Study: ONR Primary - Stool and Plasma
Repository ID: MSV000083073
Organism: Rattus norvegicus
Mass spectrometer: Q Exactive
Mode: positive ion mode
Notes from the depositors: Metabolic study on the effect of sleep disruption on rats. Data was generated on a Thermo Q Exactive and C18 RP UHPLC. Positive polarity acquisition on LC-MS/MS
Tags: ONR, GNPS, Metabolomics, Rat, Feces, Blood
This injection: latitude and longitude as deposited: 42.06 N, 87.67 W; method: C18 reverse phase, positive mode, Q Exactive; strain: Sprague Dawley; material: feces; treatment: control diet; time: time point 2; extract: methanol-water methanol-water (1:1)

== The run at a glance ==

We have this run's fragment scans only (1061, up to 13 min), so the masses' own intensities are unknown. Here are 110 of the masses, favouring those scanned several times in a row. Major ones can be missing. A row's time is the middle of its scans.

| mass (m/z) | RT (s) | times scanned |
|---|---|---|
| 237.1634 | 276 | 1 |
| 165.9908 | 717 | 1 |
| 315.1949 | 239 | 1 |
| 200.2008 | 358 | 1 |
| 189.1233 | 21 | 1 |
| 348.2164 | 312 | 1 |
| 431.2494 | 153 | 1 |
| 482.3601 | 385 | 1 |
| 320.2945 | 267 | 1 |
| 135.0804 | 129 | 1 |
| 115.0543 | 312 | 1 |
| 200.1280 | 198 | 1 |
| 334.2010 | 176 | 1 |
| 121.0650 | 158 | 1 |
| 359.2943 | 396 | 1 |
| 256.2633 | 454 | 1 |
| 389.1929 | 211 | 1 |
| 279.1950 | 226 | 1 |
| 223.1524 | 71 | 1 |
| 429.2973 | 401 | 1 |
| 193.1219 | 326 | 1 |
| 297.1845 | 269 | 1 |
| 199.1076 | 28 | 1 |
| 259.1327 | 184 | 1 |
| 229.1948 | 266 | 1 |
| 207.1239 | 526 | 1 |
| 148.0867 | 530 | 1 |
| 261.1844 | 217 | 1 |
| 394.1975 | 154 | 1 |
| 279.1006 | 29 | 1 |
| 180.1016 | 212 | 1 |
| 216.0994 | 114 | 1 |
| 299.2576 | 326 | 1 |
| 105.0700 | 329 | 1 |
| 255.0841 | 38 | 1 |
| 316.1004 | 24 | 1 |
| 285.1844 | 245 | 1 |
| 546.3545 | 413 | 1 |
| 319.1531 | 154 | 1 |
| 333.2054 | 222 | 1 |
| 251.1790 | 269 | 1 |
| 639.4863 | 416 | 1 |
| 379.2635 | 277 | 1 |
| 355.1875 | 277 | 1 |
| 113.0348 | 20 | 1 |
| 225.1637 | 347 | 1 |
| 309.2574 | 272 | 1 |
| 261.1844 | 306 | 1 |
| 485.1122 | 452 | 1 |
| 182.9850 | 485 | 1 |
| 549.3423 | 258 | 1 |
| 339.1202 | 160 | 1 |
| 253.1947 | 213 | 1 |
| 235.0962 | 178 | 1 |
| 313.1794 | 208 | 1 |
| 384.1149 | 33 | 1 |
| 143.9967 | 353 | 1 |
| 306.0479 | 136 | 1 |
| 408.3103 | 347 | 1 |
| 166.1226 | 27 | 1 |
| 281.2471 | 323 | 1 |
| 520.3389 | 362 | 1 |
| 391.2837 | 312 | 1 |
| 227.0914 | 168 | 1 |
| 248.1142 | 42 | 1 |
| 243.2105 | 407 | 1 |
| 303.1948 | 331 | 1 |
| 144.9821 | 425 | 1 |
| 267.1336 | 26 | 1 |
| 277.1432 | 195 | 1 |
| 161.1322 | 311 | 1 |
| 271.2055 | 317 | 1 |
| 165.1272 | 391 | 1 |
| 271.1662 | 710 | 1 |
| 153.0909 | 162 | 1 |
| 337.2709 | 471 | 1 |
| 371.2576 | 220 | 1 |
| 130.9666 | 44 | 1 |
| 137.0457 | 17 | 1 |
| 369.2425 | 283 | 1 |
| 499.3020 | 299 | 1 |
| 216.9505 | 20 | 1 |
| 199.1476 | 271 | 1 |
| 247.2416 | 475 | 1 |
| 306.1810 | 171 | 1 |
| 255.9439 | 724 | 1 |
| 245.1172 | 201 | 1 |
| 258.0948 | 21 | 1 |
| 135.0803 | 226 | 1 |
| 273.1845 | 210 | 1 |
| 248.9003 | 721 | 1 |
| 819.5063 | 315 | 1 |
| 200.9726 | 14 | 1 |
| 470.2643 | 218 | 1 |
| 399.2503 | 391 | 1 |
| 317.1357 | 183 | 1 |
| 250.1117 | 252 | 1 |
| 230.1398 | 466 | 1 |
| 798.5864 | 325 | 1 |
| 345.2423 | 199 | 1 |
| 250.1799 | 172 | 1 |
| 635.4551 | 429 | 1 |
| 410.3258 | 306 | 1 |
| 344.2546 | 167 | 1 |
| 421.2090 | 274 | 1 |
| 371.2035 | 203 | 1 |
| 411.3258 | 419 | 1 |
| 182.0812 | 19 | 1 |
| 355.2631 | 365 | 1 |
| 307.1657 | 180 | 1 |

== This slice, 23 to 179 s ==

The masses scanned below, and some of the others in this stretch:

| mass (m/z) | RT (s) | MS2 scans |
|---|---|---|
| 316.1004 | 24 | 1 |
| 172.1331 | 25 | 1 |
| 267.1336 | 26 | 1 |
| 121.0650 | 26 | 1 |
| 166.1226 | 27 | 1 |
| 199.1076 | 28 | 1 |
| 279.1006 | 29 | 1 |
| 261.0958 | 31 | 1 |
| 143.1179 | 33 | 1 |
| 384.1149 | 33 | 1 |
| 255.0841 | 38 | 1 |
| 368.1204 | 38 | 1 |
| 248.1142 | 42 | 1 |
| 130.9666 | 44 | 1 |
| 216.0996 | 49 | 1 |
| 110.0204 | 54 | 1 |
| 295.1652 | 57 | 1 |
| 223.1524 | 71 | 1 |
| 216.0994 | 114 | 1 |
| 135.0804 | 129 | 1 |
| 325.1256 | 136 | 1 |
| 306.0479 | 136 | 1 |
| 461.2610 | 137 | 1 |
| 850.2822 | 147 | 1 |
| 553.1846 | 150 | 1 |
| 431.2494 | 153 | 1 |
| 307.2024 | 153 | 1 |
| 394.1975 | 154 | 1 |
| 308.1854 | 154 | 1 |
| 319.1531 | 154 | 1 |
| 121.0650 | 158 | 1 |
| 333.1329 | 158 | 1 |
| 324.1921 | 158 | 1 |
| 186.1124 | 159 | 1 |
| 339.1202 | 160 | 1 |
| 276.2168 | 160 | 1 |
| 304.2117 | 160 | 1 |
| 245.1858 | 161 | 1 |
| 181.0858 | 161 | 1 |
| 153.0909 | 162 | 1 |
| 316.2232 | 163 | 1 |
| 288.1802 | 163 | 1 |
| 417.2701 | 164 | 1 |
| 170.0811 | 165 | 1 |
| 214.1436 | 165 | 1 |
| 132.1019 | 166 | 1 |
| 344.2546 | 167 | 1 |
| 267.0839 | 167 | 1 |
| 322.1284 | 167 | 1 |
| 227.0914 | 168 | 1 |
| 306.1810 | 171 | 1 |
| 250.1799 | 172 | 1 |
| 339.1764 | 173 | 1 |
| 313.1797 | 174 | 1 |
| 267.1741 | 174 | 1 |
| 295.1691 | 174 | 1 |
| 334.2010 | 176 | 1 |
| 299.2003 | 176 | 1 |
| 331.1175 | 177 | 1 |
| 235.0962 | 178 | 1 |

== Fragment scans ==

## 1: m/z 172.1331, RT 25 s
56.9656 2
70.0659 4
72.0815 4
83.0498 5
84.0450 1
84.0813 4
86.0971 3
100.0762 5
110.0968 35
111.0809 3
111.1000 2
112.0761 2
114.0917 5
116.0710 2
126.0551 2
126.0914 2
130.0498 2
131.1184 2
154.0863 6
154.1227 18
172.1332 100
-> The ion is C9H18NO2+.
Assigned peaks:
- 70.0659 = C4H8N+
- 72.0815 = C4H10N+
- 83.0498 = C5H7O+
- 84.0450 = C4H6NO+
- 84.0813 = C5H10N+
- 86.0971 = C5H12N+
- 100.0762 = C5H10NO+
- 110.0968 = C7H12N+
- 111.0809 = C7H11O+
- 112.0761 = C6H10NO+
- 114.0917 = C6H12NO+
- 116.0710 = C5H10NO2+
- 126.0914 = C7H12NO+
- 154.1227 = C9H16NO+
- 172.1332 = precursor

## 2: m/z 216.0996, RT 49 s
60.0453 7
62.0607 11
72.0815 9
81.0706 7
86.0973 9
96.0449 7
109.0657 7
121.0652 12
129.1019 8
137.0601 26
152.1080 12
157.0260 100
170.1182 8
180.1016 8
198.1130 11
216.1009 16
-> Likely formula C11H15NO2 ([M+Na]+, ion C11H15NNaO2+). A better scan would help confirm this.
Assigned peaks:
- 60.0453 = C2H6NO+
- 62.0607 = C2H8NO+
- 72.0815 = C4H10N+
- 81.0706 = C6H9+
- 86.0973 = C5H12N+
- 96.0449 = C5H6NO+
- 109.0657 = C7H9O+
- 121.0652 = C8H9O+
- 137.0601 = C8H9O2+
- 152.1080 = C9H14NO+
- 157.0260 = C8H6NaO2+
- 180.1016 = C10H14NO2+
- 216.1009 = precursor
Ranked candidates for C11H15NO2 [M+Na]+:
- Methedrone, CNC(C)C(=O)c1ccc(OC)cc1: 0.14
- other: 0.86

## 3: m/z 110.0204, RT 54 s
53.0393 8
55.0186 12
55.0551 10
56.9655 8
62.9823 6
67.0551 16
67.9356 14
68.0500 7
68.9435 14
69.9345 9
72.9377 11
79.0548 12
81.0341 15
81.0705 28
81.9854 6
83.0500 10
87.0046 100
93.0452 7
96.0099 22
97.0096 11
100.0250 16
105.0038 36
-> Likely inorganic or metal-containing ion. A better scan would help confirm this.

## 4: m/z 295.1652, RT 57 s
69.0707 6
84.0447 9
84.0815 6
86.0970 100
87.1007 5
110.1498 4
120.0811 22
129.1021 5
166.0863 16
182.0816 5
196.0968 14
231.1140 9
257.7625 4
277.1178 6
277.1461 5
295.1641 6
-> [M+H]+ of C15H22N2O4; a weak lead is H-Leu-Tyr-OH, CC(C)CC(N)C(=O)NC(Cc1ccc(O)cc1)C(=O)O or something close to it. Likely class: Carboxylic acids and derivatives.
Assigned peaks:
- 69.0707 = C5H9+
- 84.0447 = C4H6NO+
- 84.0815 = C5H10N+
- 86.0970 = C5H12N+
- 120.0811 = C8H10N+
- 129.1021 = C6H13N2O+
- 166.0863 = C9H12NO2+
- 182.0816 = C9H12NO3+
- 196.0968 = C10H14NO3+
- 231.1140 = C13H15N2O2+
- 295.1641 = precursor

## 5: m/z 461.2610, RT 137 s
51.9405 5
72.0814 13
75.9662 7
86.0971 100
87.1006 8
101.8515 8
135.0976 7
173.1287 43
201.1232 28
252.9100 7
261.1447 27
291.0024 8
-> Likely formula C20H36N4O8 ([M+H]+, ion C20H37N4O8+).
Assigned peaks:
- 72.0814 = C4H10N+
- 86.0971 = C5H12N+
- 173.1287 = C8H17N2O2+
- 201.1232 = C9H17N2O3+
- 261.1447 = C11H21N2O5+

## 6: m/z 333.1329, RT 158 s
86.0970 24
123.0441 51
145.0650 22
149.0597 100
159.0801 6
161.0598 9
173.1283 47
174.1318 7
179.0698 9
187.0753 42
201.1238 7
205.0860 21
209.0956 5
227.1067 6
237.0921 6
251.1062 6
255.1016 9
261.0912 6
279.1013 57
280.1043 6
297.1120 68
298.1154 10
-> The ion is best explained as C18H21O6+.
Assigned peaks:
- 123.0441 = C7H7O2+
- 145.0650 = C10H9O+
- 149.0597 = C9H9O2+
- 159.0801 = C11H11O+
- 161.0598 = C10H9O2+
- 179.0698 = C10H11O3+
- 187.0753 = C12H11O2+
- 205.0860 = C12H13O3+
- 209.0956 = C15H13O+
- 227.1067 = C15H15O2+
- 237.0921 = C16H13O2+
- 251.1062 = C17H15O2+
- 255.1016 = C16H15O3+
- 261.0912 = C18H13O2+
- 279.1013 = C18H15O3+
- 297.1120 = C18H17O4+

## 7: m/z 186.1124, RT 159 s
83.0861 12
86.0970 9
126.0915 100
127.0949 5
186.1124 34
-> Likely formula C9H15NO3 ([M+H]+, ion C9H16NO3+).
Assigned peaks:
- 83.0861 = C6H11+
- 86.0970 = C5H12N+
- 126.0915 = C7H12NO+
- 186.1124 = precursor

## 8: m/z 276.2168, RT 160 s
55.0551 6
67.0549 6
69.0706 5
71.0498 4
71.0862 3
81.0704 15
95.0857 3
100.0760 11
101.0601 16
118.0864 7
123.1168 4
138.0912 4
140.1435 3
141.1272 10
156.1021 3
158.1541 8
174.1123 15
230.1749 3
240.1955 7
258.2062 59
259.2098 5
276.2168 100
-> Likely formula C14H29NO4 ([M+H]+, ion C14H30NO4+).
Assigned peaks:
- 55.0551 = C4H7+
- 67.0549 = C5H7+
- 69.0706 = C5H9+
- 71.0498 = C4H7O+
- 71.0862 = C5H11+
- 81.0704 = C6H9+
- 95.0857 = C7H11+
- 100.0760 = C5H10NO+
- 101.0601 = C5H9O2+
- 118.0864 = C5H12NO2+
- 123.1168 = C9H15+
- 138.0912 = C8H12NO+
- 140.1435 = C9H18N+
- 141.1272 = C9H17O+
- 158.1541 = C9H20NO+
- 174.1123 = C8H16NO3+
- 230.1749 = C12H24NO3+
- 240.1955 = C14H26NO2+
- 258.2062 = C14H28NO3+
- 276.2168 = precursor

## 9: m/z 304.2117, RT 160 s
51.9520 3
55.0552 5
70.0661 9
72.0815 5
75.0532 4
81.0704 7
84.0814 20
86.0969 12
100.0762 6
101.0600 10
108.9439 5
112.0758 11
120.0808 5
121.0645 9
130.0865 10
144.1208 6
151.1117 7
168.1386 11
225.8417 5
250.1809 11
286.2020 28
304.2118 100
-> Likely formula C15H29NO5 ([M+H]+, ion C15H30NO5+).
Assigned peaks:
- 55.0552 = C4H7+
- 70.0661 = C4H8N+
- 72.0815 = C4H10N+
- 81.0704 = C6H9+
- 84.0814 = C5H10N+
- 86.0969 = C5H12N+
- 100.0762 = C5H10NO+
- 101.0600 = C5H9O2+
- 112.0758 = C6H10NO+
- 120.0808 = C8H10N+
- 121.0645 = C8H9O+
- 130.0865 = C6H12NO2+
- 151.1117 = C10H15O+
- 168.1386 = C10H18NO+
- 250.1809 = C15H24NO2+
- 286.2020 = C15H28NO4+
- 304.2118 = precursor

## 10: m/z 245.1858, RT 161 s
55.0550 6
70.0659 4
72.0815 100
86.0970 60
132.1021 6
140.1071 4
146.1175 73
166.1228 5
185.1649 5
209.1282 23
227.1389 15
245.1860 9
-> Likely formula C12H24N2O3 ([M+H]+, ion C12H25N2O3+). Likely class: Carboxylic acids and derivatives.
Assigned peaks:
- 55.0550 = C4H7+
- 70.0659 = C4H8N+
- 72.0815 = C4H10N+
- 86.0970 = C5H12N+
- 132.1021 = C6H14NO2+
- 140.1071 = C8H14NO+
- 146.1175 = C7H16NO2+
- 166.1228 = C10H16NO+
- 185.1649 = C10H21N2O+
- 245.1860 = precursor

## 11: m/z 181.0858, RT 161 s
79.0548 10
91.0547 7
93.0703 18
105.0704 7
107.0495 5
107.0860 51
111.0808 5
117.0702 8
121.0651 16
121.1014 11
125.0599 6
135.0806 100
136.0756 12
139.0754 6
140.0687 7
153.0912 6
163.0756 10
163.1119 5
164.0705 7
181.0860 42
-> The ion is C10H13O3+.
Assigned peaks:
- 79.0548 = C6H7+
- 91.0547 = C7H7+
- 93.0703 = C7H9+
- 105.0704 = C8H9+
- 107.0495 = C7H7O+
- 107.0860 = C8H11+
- 111.0808 = C7H11O+
- 117.0702 = C9H9+
- 121.0651 = C8H9O+
- 125.0599 = C7H9O2+
- 135.0806 = C9H11O+
- 139.0754 = C8H11O2+
- 153.0912 = C9H13O2+
- 163.0756 = C10H11O2+
- 181.0860 = precursor

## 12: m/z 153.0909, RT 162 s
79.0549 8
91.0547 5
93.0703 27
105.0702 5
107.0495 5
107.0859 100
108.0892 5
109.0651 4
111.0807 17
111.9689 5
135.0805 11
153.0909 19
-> The ion is C9H13O2+.
Assigned peaks:
- 79.0549 = C6H7+
- 91.0547 = C7H7+
- 93.0703 = C7H9+
- 105.0702 = C8H9+
- 107.0495 = C7H7O+
- 107.0859 = C8H11+
- 109.0651 = C7H9O+
- 111.0807 = C7H11O+
- 135.0805 = C9H11O+
- 153.0909 = precursor

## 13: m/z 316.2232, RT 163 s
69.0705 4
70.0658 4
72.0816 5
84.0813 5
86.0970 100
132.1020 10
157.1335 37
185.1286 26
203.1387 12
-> Likely formula C15H29N3O4 ([M+H]+, ion C15H30N3O4+).
Assigned peaks:
- 69.0705 = C5H9+
- 70.0658 = C4H8N+
- 72.0816 = C4H10N+
- 84.0813 = C5H10N+
- 86.0970 = C5H12N+
- 132.1020 = C6H14NO2+
- 157.1335 = C8H17N2O+
- 185.1286 = C9H17N2O2+
- 203.1387 = C9H19N2O3+
Ranked candidates for C15H29N3O4 [M+H]+:
- Leu-Ala-Leu, CC(C)CC(N)C(=O)NC(C)C(=O)NC(CC(C)C)C(=O)O: 0.13
- other: 0.87

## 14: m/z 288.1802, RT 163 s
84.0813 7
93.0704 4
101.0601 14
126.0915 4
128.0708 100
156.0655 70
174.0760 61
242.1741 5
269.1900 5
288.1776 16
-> Likely formula C14H25NO5 ([M+H]+, ion C14H26NO5+).
Assigned peaks:
- 84.0813 = C5H10N+
- 93.0704 = C7H9+
- 101.0601 = C5H9O2+
- 126.0915 = C7H12NO+
- 128.0708 = C6H10NO2+
- 156.0655 = C7H10NO3+
- 174.0760 = C7H12NO4+

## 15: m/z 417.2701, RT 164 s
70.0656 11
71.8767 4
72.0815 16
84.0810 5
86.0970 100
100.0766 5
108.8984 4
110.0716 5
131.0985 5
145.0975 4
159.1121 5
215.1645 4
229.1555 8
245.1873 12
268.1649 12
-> Likely formula C19H36N4O6 ([M+H]+, ion C19H37N4O6+).
Assigned peaks:
- 70.0656 = C4H8N+
- 72.0815 = C4H10N+
- 84.0810 = C5H10N+
- 86.0970 = C5H12N+
- 100.0766 = C5H10NO+
- 110.0716 = C5H8N3+
- 145.0975 = C6H13N2O2+
- 215.1645 = C12H23O3+
- 229.1555 = C11H21N2O3+
- 245.1873 = C12H25N2O3+
Ranked candidates for C19H36N4O6 [M+H]+:
- CCC(C)C(NC(=O)C(CC(C)C)NC(=O)C(NC(=O)C(C)N)C(C)O)C(=O)O (in silico): 0.07
- CCC(C)C(NC(=O)C(NC(=O)C(C)N)C(C)O)C(=O)NC(CC(C)C)C(=O)O (in silico): 0.04
- CCC(C)C(NC(=O)C(NC(=O)C(NC(=O)C(C)N)C(C)O)C(C)CC)C(=O)O (in silico): 0.03
- other: 0.86

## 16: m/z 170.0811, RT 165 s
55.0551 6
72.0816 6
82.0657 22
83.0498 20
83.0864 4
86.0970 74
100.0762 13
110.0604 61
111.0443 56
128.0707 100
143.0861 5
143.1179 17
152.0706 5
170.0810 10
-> The ion is C8H12NO3+.
Assigned peaks:
- 55.0551 = C4H7+
- 72.0816 = C4H10N+
- 82.0657 = C5H8N+
- 83.0498 = C5H7O+
- 83.0864 = C6H11+
- 86.0970 = C5H12N+
- 100.0762 = C5H10NO+
- 110.0604 = C6H8NO+
- 111.0443 = C6H7O2+
- 128.0707 = C6H10NO2+
- 152.0706 = C8H10NO2+
- 170.0810 = precursor

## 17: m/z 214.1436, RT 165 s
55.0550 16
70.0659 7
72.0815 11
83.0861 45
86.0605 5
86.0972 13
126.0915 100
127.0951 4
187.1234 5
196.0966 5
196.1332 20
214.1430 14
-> The ion is C11H20NO3+.
Assigned peaks:
- 55.0550 = C4H7+
- 70.0659 = C4H8N+
- 72.0815 = C4H10N+
- 83.0861 = C6H11+
- 86.0605 = C4H8NO+
- 86.0972 = C5H12N+
- 126.0915 = C7H12NO+
- 196.1332 = C11H18NO2+
- 214.1430 = precursor

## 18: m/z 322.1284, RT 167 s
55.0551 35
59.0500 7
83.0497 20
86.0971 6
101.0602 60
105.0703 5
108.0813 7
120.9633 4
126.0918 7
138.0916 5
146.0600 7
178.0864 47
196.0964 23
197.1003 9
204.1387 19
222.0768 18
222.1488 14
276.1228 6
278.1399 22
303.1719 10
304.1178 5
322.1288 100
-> The ion is C16H20NO6+.
Assigned peaks:
- 55.0551 = C4H7+
- 59.0500 = C3H7O+
- 83.0497 = C5H7O+
- 86.0971 = C5H12N+
- 101.0602 = C5H9O2+
- 105.0703 = C8H9+
- 108.0813 = C7H10N+
- 126.0918 = C7H12NO+
- 138.0916 = C8H12NO+
- 146.0600 = C9H8NO+
- 178.0864 = C10H12NO2+
- 196.0964 = C10H14NO3+
- 204.1387 = C13H18NO+
- 222.0768 = C11H12NO4+
- 222.1488 = C13H20NO2+
- 276.1228 = C15H18NO4+
- 278.1399 = C15H20NO4+
- 304.1178 = C16H18NO5+
- 322.1288 = precursor

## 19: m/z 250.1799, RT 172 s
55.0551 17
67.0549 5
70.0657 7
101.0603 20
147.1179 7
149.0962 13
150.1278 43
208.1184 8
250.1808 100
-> The ion is C15H24NO2+.
Assigned peaks:
- 55.0551 = C4H7+
- 67.0549 = C5H7+
- 70.0657 = C4H8N+
- 101.0603 = C5H9O2+
- 147.1179 = C11H15+
- 149.0962 = C10H13O+
- 150.1278 = C10H16N+
- 250.1808 = precursor

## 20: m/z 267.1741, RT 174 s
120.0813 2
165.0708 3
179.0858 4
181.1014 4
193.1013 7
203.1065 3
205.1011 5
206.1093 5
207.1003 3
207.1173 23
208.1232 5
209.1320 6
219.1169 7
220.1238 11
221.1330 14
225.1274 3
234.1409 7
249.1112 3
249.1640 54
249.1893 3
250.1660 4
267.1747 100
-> The ion is C19H23O+.
Assigned peaks:
- 165.0708 = C13H9+
- 179.0858 = C14H11+
- 181.1014 = C14H13+
- 193.1013 = C15H13+
- 205.1011 = C16H13+
- 207.1173 = C16H15+
- 209.1320 = C16H17+
- 219.1169 = C17H15+
- 221.1330 = C17H17+
- 225.1274 = C16H17O+
- 234.1409 = C18H18+•
- 249.1640 = C19H21+
- 267.1747 = precursor

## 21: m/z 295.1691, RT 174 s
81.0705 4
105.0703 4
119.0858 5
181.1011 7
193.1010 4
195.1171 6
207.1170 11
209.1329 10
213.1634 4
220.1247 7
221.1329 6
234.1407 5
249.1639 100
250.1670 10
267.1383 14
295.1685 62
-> The ion is C20H23O2+.
Assigned peaks:
- 81.0705 = C6H9+
- 105.0703 = C8H9+
- 119.0858 = C9H11+
- 181.1011 = C14H13+
- 193.1010 = C15H13+
- 195.1171 = C15H15+
- 207.1170 = C16H15+
- 209.1329 = C16H17+
- 213.1634 = C16H21+
- 221.1329 = C17H17+
- 249.1639 = C19H21+
- 267.1383 = C18H19O2+
- 295.1685 = precursor

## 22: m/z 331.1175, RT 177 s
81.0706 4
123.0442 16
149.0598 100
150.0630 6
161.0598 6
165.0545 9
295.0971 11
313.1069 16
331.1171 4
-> Likely formula C18H18O6 ([M+H]+, ion C18H19O6+).
Assigned peaks:
- 81.0706 = C6H9+
- 123.0442 = C7H7O2+
- 149.0598 = C9H9O2+
- 161.0598 = C10H9O2+
- 165.0545 = C9H9O3+
- 295.0971 = C18H15O4+
- 313.1069 = C18H17O5+
- 331.1171 = precursor
Ranked candidates for C18H18O6 [M+H]+:
- 3,4-bis[(3,4-dihydroxyphenyl)methyl]oxolan-2-one, O=C1OCC(Cc2ccc(O)c(O)c2)C1Cc1ccc(O)c(O)c1: 0.13
- O=C1OCC(Cc2cc(O)cc(O)c2)C1Cc1cc(O)cc(O)c1 (in silico): 0.06
- other: 0.81

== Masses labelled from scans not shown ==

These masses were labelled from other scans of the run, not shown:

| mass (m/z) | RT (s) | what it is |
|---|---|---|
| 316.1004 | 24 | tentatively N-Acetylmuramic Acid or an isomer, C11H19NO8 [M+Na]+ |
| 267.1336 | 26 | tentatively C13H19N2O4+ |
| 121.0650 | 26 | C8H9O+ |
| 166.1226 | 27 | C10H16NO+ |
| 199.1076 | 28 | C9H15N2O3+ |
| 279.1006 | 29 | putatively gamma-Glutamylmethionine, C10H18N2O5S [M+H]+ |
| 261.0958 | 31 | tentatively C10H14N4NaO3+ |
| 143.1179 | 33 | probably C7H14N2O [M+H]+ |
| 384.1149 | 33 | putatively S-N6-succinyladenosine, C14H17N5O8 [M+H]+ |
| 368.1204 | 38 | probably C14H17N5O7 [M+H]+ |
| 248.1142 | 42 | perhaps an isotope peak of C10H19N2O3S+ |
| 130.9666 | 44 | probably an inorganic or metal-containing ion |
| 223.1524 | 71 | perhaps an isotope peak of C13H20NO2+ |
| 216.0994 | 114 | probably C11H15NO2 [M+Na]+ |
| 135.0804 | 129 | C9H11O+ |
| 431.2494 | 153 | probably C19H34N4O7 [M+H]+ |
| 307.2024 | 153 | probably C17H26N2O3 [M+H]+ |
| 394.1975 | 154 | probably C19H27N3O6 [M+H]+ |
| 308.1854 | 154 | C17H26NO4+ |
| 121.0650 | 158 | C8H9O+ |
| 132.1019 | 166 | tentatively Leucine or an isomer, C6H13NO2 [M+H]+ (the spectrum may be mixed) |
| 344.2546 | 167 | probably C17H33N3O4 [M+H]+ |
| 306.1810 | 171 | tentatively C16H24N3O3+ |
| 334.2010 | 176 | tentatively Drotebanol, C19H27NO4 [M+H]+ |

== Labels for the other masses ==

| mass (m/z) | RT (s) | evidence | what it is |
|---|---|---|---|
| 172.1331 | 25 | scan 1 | C9H18NO2+ |
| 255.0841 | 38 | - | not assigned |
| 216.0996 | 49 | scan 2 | probably C11H15NO2 [M+Na]+ |
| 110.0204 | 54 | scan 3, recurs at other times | probably an inorganic or metal-containing ion (perhaps background, or a peak's tail) |
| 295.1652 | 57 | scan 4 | tentatively H-Leu-Tyr-OH or an isomer, C15H22N2O4 [M+H]+ |
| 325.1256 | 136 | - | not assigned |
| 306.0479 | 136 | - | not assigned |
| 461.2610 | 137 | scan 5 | probably C20H36N4O8 [M+H]+ |
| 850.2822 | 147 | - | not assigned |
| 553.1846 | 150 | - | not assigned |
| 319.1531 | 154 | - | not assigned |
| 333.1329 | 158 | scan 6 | C18H21O6+ |
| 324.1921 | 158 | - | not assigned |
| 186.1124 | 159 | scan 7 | probably C9H15NO3 [M+H]+ |
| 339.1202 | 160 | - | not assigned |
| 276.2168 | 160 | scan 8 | probably C14H29NO4 [M+H]+ |
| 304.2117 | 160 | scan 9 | probably C15H29NO5 [M+H]+ |
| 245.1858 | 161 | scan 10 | probably C12H24N2O3 [M+H]+ |
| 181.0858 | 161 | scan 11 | C10H13O3+ |
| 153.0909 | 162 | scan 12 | C9H13O2+ |
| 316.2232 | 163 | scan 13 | probably C15H29N3O4 [M+H]+ |
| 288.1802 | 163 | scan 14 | probably C14H25NO5 [M+H]+ |
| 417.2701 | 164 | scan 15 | probably C19H36N4O6 [M+H]+ |
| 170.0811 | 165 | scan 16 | C8H12NO3+ |
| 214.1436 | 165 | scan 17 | C11H20NO3+ |
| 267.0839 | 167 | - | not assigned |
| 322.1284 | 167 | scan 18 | C16H20NO6+ |
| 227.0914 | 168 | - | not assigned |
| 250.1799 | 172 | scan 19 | C15H24NO2+ |
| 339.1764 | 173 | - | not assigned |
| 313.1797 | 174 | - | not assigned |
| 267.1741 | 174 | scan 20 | C19H23O+ |
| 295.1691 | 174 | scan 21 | C20H23O2+ |
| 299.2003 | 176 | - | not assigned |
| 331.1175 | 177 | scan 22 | probably C18H18O6 [M+H]+ |
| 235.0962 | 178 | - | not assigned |